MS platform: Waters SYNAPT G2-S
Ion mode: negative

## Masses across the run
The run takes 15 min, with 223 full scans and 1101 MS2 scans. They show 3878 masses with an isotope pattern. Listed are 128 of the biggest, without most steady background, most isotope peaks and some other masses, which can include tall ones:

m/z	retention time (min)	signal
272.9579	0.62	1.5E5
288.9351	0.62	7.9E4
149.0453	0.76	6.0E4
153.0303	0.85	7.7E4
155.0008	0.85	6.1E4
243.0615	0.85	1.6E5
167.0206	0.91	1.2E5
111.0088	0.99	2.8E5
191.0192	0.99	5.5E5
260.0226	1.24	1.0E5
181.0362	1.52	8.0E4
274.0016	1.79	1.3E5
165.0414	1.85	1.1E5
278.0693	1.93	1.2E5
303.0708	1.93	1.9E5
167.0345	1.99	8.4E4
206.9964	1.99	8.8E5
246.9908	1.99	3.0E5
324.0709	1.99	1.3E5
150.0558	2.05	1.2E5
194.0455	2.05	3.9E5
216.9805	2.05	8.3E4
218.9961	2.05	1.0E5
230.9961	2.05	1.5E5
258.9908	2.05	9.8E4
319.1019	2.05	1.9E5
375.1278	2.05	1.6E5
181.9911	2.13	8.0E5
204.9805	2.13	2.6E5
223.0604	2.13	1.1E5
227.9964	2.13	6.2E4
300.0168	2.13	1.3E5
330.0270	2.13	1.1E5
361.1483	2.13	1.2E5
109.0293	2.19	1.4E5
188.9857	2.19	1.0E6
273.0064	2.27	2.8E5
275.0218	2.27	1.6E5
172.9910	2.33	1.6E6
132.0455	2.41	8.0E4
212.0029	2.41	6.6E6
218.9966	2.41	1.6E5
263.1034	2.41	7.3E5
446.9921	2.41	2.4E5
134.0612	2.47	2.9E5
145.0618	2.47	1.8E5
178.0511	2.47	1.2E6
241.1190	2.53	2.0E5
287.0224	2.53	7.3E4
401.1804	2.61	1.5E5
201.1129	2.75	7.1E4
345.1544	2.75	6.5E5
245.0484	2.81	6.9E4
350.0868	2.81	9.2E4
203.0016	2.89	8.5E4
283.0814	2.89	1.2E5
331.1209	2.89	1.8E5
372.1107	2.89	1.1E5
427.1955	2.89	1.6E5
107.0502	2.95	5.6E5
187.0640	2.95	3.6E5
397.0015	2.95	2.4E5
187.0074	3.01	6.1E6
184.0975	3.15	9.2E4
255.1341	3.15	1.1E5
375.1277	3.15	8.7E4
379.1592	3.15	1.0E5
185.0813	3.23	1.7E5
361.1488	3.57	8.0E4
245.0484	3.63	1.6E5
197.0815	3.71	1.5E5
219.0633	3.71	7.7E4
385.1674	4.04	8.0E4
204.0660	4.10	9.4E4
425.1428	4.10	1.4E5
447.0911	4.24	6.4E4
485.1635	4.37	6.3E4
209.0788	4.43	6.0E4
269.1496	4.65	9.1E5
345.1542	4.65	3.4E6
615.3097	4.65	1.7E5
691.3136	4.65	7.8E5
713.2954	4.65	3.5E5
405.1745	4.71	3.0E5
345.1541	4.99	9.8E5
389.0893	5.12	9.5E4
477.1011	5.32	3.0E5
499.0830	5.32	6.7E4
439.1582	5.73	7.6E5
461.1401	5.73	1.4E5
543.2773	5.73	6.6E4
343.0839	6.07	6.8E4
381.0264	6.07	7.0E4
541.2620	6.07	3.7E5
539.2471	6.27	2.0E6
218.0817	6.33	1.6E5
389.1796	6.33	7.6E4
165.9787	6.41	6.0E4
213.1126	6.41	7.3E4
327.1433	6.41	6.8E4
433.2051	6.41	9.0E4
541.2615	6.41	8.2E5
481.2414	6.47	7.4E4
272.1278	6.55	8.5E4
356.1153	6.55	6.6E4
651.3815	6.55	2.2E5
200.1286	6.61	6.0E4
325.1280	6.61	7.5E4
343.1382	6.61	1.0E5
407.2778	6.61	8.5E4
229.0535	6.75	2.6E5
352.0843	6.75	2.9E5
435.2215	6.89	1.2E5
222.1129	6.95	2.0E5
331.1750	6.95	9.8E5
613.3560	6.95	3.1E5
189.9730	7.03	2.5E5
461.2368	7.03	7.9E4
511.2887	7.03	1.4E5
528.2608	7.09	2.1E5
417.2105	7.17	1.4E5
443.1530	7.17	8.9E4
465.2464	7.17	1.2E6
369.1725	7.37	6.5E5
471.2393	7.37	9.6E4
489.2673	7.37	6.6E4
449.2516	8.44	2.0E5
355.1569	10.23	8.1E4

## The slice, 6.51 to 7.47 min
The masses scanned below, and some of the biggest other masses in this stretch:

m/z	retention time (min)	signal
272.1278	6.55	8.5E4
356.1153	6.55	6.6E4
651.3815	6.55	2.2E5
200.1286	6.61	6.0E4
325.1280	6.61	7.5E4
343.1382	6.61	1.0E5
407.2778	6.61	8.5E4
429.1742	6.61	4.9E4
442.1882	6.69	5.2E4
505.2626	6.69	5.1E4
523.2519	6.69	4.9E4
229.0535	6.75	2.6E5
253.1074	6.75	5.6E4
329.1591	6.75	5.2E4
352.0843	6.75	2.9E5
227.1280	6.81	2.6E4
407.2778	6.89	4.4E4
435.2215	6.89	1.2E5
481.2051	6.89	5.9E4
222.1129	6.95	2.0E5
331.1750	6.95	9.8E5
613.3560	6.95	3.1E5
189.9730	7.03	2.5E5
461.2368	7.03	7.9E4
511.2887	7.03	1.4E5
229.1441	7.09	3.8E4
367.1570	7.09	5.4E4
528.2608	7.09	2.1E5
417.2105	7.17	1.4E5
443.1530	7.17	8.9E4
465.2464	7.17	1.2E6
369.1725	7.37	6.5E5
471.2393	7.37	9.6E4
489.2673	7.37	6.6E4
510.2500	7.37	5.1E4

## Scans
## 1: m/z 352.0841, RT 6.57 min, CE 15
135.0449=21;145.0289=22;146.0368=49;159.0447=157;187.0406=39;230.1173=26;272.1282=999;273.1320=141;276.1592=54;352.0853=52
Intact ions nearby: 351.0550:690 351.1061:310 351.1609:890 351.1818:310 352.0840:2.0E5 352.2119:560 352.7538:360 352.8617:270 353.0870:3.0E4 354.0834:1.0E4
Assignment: Likely formula C16H19NO6S ([M-H]-, ion C16H18NO6S-). (p = 0.95).
Peak assignments:
- 159.0447: C10H7O2-
- 272.1282: C16H18NO3-
- 352.0853: C16H18NO6S- (precursor)

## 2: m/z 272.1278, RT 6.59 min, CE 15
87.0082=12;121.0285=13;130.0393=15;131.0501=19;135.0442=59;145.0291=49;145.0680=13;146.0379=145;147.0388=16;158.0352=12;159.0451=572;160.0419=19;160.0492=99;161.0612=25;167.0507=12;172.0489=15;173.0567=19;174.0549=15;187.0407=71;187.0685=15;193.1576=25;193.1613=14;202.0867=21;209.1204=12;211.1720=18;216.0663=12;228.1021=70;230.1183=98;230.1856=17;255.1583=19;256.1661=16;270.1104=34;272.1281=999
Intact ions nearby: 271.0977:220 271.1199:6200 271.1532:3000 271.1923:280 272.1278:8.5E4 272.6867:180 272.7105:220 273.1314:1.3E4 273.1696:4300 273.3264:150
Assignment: Likely formula C16H19NO3 ([M-H]-, ion C16H18NO3-). (p = 0.96).
Candidates for C16H19NO3 [M-H]-, with the chance of each:
- 0.27 O=C(C=CC=Cc1ccc(O)c(O)c1)N1CCCCC1
- 0.73 not listed
Peak assignments:
- 135.0442: C8H7O2-
- 145.0291: C9H5O2-
- 159.0451: C10H7O2-
- 161.0612: C10H9O2-
- 187.0407: C11H7O3-
- 228.1021: C14H14NO2-
- 230.1183: C14H16NO2-
- 272.1281: C16H18NO3- (precursor)

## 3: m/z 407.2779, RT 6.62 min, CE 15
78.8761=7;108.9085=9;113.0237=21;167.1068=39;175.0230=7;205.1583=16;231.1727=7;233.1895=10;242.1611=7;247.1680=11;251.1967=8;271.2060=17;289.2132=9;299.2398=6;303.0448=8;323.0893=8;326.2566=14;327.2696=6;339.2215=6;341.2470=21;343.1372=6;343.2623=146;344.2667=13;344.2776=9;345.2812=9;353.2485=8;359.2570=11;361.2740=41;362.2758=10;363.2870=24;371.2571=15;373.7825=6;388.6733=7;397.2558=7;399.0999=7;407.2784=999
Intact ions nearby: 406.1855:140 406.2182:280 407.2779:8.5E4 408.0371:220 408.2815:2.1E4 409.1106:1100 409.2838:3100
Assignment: Ion formula probably C24H39O5-. (p = 0.87). Class: Steroids and steroid derivatives.
Peak assignments:
- 113.0237: C5H5O3-
- 167.1068: C10H15O2-
- 205.1583: C14H21O-
- 233.1895: C16H25O-
- 247.1680: C16H23O2-
- 271.2060: C19H27O-
- 299.2398: C21H31O-
- 327.2696: C23H35O-
- 341.2470: C23H33O2-
- 343.2623: C23H35O2-
- 345.2812: C23H37O2-
- 353.2485: C24H33O2-
- 359.2570: C23H35O3-
- 361.2740: C23H37O3-
- 363.2870: C23H39O3-
- 371.2571: C24H35O3-
- 407.2784: C24H39O5- (precursor)

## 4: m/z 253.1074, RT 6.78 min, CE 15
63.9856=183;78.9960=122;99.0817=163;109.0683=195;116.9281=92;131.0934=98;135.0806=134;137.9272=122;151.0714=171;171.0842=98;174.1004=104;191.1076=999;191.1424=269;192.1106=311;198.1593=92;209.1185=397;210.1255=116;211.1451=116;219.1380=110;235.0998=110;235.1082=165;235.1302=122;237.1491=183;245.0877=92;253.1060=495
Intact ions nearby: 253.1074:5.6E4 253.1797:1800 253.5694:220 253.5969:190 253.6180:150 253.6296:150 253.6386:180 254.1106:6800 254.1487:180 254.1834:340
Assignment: Ion formula probably C13H17O5-.

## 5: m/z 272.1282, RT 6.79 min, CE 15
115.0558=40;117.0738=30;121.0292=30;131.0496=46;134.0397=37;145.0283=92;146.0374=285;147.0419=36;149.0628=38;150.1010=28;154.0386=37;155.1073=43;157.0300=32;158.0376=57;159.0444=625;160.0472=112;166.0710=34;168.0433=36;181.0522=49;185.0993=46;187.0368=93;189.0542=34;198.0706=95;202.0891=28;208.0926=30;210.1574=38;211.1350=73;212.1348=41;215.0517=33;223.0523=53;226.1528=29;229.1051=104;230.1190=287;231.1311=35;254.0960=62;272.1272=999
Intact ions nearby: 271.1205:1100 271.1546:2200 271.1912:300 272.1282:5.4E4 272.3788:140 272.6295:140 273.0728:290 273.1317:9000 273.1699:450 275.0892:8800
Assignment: Ion formula probably C16H18NO3-. (p = 0.66).
Peak assignments:
- 115.0558: C9H7-
- 121.0292: C7H5O2-
- 131.0496: C9H7O-
- 145.0283: C9H5O2-
- 159.0444: C10H7O2-
- 189.0542: C11H9O3-
- 230.1190: C14H16NO2-
- 272.1272: C16H18NO3- (precursor)

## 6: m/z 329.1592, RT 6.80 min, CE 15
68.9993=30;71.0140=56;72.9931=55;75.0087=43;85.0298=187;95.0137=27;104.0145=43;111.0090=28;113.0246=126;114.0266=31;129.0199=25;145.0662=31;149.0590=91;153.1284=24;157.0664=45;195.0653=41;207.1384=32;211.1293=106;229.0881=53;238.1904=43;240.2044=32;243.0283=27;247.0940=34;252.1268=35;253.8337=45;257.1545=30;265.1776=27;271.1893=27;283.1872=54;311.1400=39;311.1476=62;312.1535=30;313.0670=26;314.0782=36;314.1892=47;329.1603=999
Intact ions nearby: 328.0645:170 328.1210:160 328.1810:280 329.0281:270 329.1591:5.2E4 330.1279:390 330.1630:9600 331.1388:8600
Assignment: Ion formula probably C16H25O7-. This scan alone may not settle the call.

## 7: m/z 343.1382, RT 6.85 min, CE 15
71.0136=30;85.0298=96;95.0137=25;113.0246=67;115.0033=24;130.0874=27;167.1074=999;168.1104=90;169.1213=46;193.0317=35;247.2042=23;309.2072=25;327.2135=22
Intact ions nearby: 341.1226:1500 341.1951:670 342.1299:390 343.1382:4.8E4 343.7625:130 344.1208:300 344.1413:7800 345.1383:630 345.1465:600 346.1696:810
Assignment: Ion formula probably C16H23O8-. This scan alone may not settle the call. (p = 0.80).
Peak assignments:
- 85.0298: C4H5O2-
- 113.0246: C5H5O3-
- 167.1074: C10H15O2-

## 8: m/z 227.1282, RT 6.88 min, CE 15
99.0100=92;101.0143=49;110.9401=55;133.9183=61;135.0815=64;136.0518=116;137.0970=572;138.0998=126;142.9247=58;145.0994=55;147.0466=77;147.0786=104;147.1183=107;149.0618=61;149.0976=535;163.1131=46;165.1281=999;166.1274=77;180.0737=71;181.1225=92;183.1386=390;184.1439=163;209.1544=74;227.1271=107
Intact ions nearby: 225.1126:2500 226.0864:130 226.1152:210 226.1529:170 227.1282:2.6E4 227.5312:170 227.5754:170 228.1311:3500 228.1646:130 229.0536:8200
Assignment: The ion is C12H19O4-. (p = 0.98).
Peak assignments:
- 99.0100: C4H3O3-
- 135.0815: C9H11O-
- 137.0970: C9H13O-
- 147.1183: C11H15-
- 149.0618: C9H9O2-
- 149.0976: C10H13O-
- 163.1131: C11H15O-
- 165.1281: C11H17O-
- 181.1225: C11H17O2-
- 183.1386: C11H19O2-
- 227.1271: C12H19O4- (precursor)

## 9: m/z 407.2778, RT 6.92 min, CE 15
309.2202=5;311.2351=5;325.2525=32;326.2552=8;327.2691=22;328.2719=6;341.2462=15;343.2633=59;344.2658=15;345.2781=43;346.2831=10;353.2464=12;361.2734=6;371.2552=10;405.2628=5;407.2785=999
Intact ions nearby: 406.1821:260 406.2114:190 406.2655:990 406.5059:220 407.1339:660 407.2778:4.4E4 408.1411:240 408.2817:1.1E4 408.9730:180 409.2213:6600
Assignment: The ion is C24H39O5-. (p = 0.98). Class: Steroids and steroid derivatives.
Peak assignments:
- 309.2202: C22H29O-
- 311.2351: C22H31O-
- 325.2525: C23H33O-
- 327.2691: C23H35O-
- 341.2462: C23H33O2-
- 343.2633: C23H35O2-
- 345.2781: C23H37O2-
- 353.2464: C24H33O2-
- 361.2734: C23H37O3-
- 407.2785: C24H39O5- (precursor)

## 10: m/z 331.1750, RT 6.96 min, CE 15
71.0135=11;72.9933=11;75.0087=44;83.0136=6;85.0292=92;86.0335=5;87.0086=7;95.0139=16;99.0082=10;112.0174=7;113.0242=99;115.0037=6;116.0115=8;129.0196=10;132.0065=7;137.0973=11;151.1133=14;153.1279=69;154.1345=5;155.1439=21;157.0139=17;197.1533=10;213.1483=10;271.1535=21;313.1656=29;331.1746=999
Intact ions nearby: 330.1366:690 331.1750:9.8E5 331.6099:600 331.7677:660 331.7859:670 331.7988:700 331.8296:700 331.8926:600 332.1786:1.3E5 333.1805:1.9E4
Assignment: The ion is C16H27O7-. (p = 0.99).
Peak assignments:
- 71.0135: C3H3O2-
- 72.9933: C2HO3-
- 75.0087: C2H3O3-
- 83.0136: C4H3O2-
- 85.0292: C4H5O2-
- 87.0086: C3H3O3-
- 95.0139: C5H3O2-
- 99.0082: C4H3O3-
- 113.0242: C5H5O3-
- 115.0037: C4H3O4-
- 129.0196: C5H5O4-
- 137.0973: C9H13O-
- 151.1133: C10H15O-
- 153.1279: C10H17O-
- 155.1439: C10H19O-
- 157.0139: C6H5O5-
- 197.1533: C12H21O2-
- 213.1483: C12H21O3-
- 271.1535: C14H23O5-
- 313.1656: C16H25O6-
- 331.1746: C16H27O7- (precursor)

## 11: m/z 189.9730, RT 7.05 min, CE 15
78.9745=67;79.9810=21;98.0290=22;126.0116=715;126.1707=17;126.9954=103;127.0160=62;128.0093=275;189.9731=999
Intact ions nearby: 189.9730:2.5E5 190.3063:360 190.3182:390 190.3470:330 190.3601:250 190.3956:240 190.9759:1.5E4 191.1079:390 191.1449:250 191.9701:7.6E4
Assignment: Likely formula C6H6ClNO2S ([M-H]-, ion C6H5ClNO2S-). (p = 0.99).
Candidates for C6H6ClNO2S [M-H]-, with the chance of each:
- 0.17 4-Chlorobenzenesulfonamide, NS(=O)(=O)c1ccc(Cl)cc1
- 0.83 not listed
Peak assignments:
- 126.0116: C6H5ClN-
- 126.9954: C6H4ClO-
- 189.9731: C6H5ClNO2S- (precursor)

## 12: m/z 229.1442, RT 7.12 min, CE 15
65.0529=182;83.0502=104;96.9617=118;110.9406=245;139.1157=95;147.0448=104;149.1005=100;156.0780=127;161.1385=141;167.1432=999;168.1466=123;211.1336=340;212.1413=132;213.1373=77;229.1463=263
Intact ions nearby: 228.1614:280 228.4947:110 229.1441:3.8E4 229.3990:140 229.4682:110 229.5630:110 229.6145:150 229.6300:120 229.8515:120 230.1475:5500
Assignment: Likely formula C12H22O4 ([M-H]-, ion C12H21O4-). (p = 0.96). Class: Fatty Acyls.
Candidates for C12H22O4 [M-H]-, with the chance of each:
- 0.43 Dodecanedioic acid, O=C(O)CCCCCCCCCCC(=O)O
- 0.57 not listed
Peak assignments:
- 83.0502: C5H7O-
- 167.1432: C11H19O-
- 211.1336: C12H19O3-
- 229.1463: C12H21O4- (precursor)

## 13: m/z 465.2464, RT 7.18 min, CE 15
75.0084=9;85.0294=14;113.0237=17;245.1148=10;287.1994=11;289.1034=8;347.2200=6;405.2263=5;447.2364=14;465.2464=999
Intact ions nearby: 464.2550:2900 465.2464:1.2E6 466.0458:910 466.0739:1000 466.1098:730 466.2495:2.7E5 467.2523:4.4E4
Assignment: The ion is C25H37O8-. (p = 0.99). Class: Steroids and steroid derivatives.
Peak assignments:
- 75.0084: C2H3O3-
- 85.0294: C4H5O2-
- 113.0237: C5H5O3-
- 287.1994: C19H27O2-
- 347.2200: C21H31O4-
- 405.2263: C23H33O6-
- 447.2364: C25H35O7-
- 465.2464: C25H37O8- (precursor)

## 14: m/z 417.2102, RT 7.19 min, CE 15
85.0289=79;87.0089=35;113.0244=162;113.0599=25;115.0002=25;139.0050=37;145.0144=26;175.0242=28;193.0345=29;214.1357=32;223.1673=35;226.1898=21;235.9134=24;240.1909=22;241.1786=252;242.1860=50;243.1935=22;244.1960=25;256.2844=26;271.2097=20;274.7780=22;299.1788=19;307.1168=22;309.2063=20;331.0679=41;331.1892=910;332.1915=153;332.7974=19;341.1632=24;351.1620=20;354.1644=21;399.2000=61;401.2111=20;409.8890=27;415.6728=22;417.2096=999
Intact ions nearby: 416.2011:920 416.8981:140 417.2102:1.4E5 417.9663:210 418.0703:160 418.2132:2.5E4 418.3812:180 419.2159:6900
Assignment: The ion is C20H33O9-. This scan alone may not settle the call.

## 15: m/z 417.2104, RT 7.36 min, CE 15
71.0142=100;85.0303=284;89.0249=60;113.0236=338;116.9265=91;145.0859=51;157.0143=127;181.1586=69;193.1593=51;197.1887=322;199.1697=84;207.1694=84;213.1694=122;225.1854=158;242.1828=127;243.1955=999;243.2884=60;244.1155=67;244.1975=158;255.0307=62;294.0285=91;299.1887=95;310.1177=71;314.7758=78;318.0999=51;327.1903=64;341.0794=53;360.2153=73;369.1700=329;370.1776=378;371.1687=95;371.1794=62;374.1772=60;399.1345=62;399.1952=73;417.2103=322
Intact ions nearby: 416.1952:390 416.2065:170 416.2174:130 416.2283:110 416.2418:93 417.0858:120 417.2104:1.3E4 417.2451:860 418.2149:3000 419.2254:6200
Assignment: Unknown.

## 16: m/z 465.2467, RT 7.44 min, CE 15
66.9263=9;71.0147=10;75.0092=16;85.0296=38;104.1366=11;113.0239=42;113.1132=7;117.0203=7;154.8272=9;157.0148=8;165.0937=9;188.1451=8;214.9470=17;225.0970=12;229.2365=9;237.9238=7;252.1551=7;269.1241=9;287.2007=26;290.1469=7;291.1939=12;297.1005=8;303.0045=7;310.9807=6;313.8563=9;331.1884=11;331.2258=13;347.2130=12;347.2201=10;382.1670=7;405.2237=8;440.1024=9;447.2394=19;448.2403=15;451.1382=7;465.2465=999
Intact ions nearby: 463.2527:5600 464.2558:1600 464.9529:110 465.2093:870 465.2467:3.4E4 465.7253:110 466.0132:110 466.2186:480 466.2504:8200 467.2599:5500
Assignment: Ion formula probably C25H37O8-. This scan alone may not settle the call. (p = 0.76).
Peak assignments:
- 71.0147: C3H3O2-
- 75.0092: C2H3O3-
- 85.0296: C4H5O2-
- 113.0239: C5H5O3-
- 117.0203: C4H5O4-
- 157.0148: C6H5O5-
- 225.0970: C8H17O7-
- 269.1241: C10H21O8-
- 287.2007: C19H27O2-
- 291.1939: C18H27O3-
- 331.1884: C20H27O4-
- 331.2258: C21H31O3-
- 347.2201: C21H31O4-
- 447.2394: C25H35O7-
- 465.2465: C25H37O8- (precursor)

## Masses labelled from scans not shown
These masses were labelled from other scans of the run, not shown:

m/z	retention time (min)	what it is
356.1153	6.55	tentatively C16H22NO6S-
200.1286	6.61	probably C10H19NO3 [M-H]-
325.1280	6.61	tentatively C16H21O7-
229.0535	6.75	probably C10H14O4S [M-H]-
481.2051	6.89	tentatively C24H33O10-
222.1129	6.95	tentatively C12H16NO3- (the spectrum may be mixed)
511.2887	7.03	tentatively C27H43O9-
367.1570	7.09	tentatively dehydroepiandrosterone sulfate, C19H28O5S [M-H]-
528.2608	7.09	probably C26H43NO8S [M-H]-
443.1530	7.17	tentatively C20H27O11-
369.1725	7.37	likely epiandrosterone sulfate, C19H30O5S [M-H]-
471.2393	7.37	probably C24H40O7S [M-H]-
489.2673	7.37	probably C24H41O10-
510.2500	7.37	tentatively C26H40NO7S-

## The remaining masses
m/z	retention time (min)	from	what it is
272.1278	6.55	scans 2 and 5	probably C16H19NO3 [M-H]-
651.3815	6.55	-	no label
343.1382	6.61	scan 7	tentatively C16H23O8-
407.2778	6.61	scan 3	tentatively C24H39O5-
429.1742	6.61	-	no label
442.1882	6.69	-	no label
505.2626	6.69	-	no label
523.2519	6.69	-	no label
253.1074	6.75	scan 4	tentatively C13H17O5-
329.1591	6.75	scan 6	tentatively C16H25O7-
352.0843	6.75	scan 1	probably C16H19NO6S [M-H]-
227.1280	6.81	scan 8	C12H19O4-
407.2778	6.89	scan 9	C24H39O5-
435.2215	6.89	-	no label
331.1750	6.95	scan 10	C16H27O7-
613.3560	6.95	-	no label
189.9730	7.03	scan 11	probably C6H6ClNO2S [M-H]-
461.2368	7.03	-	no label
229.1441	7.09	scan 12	probably C12H22O4 [M-H]-
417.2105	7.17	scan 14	probably C20H33O9-
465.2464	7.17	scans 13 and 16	C25H37O8-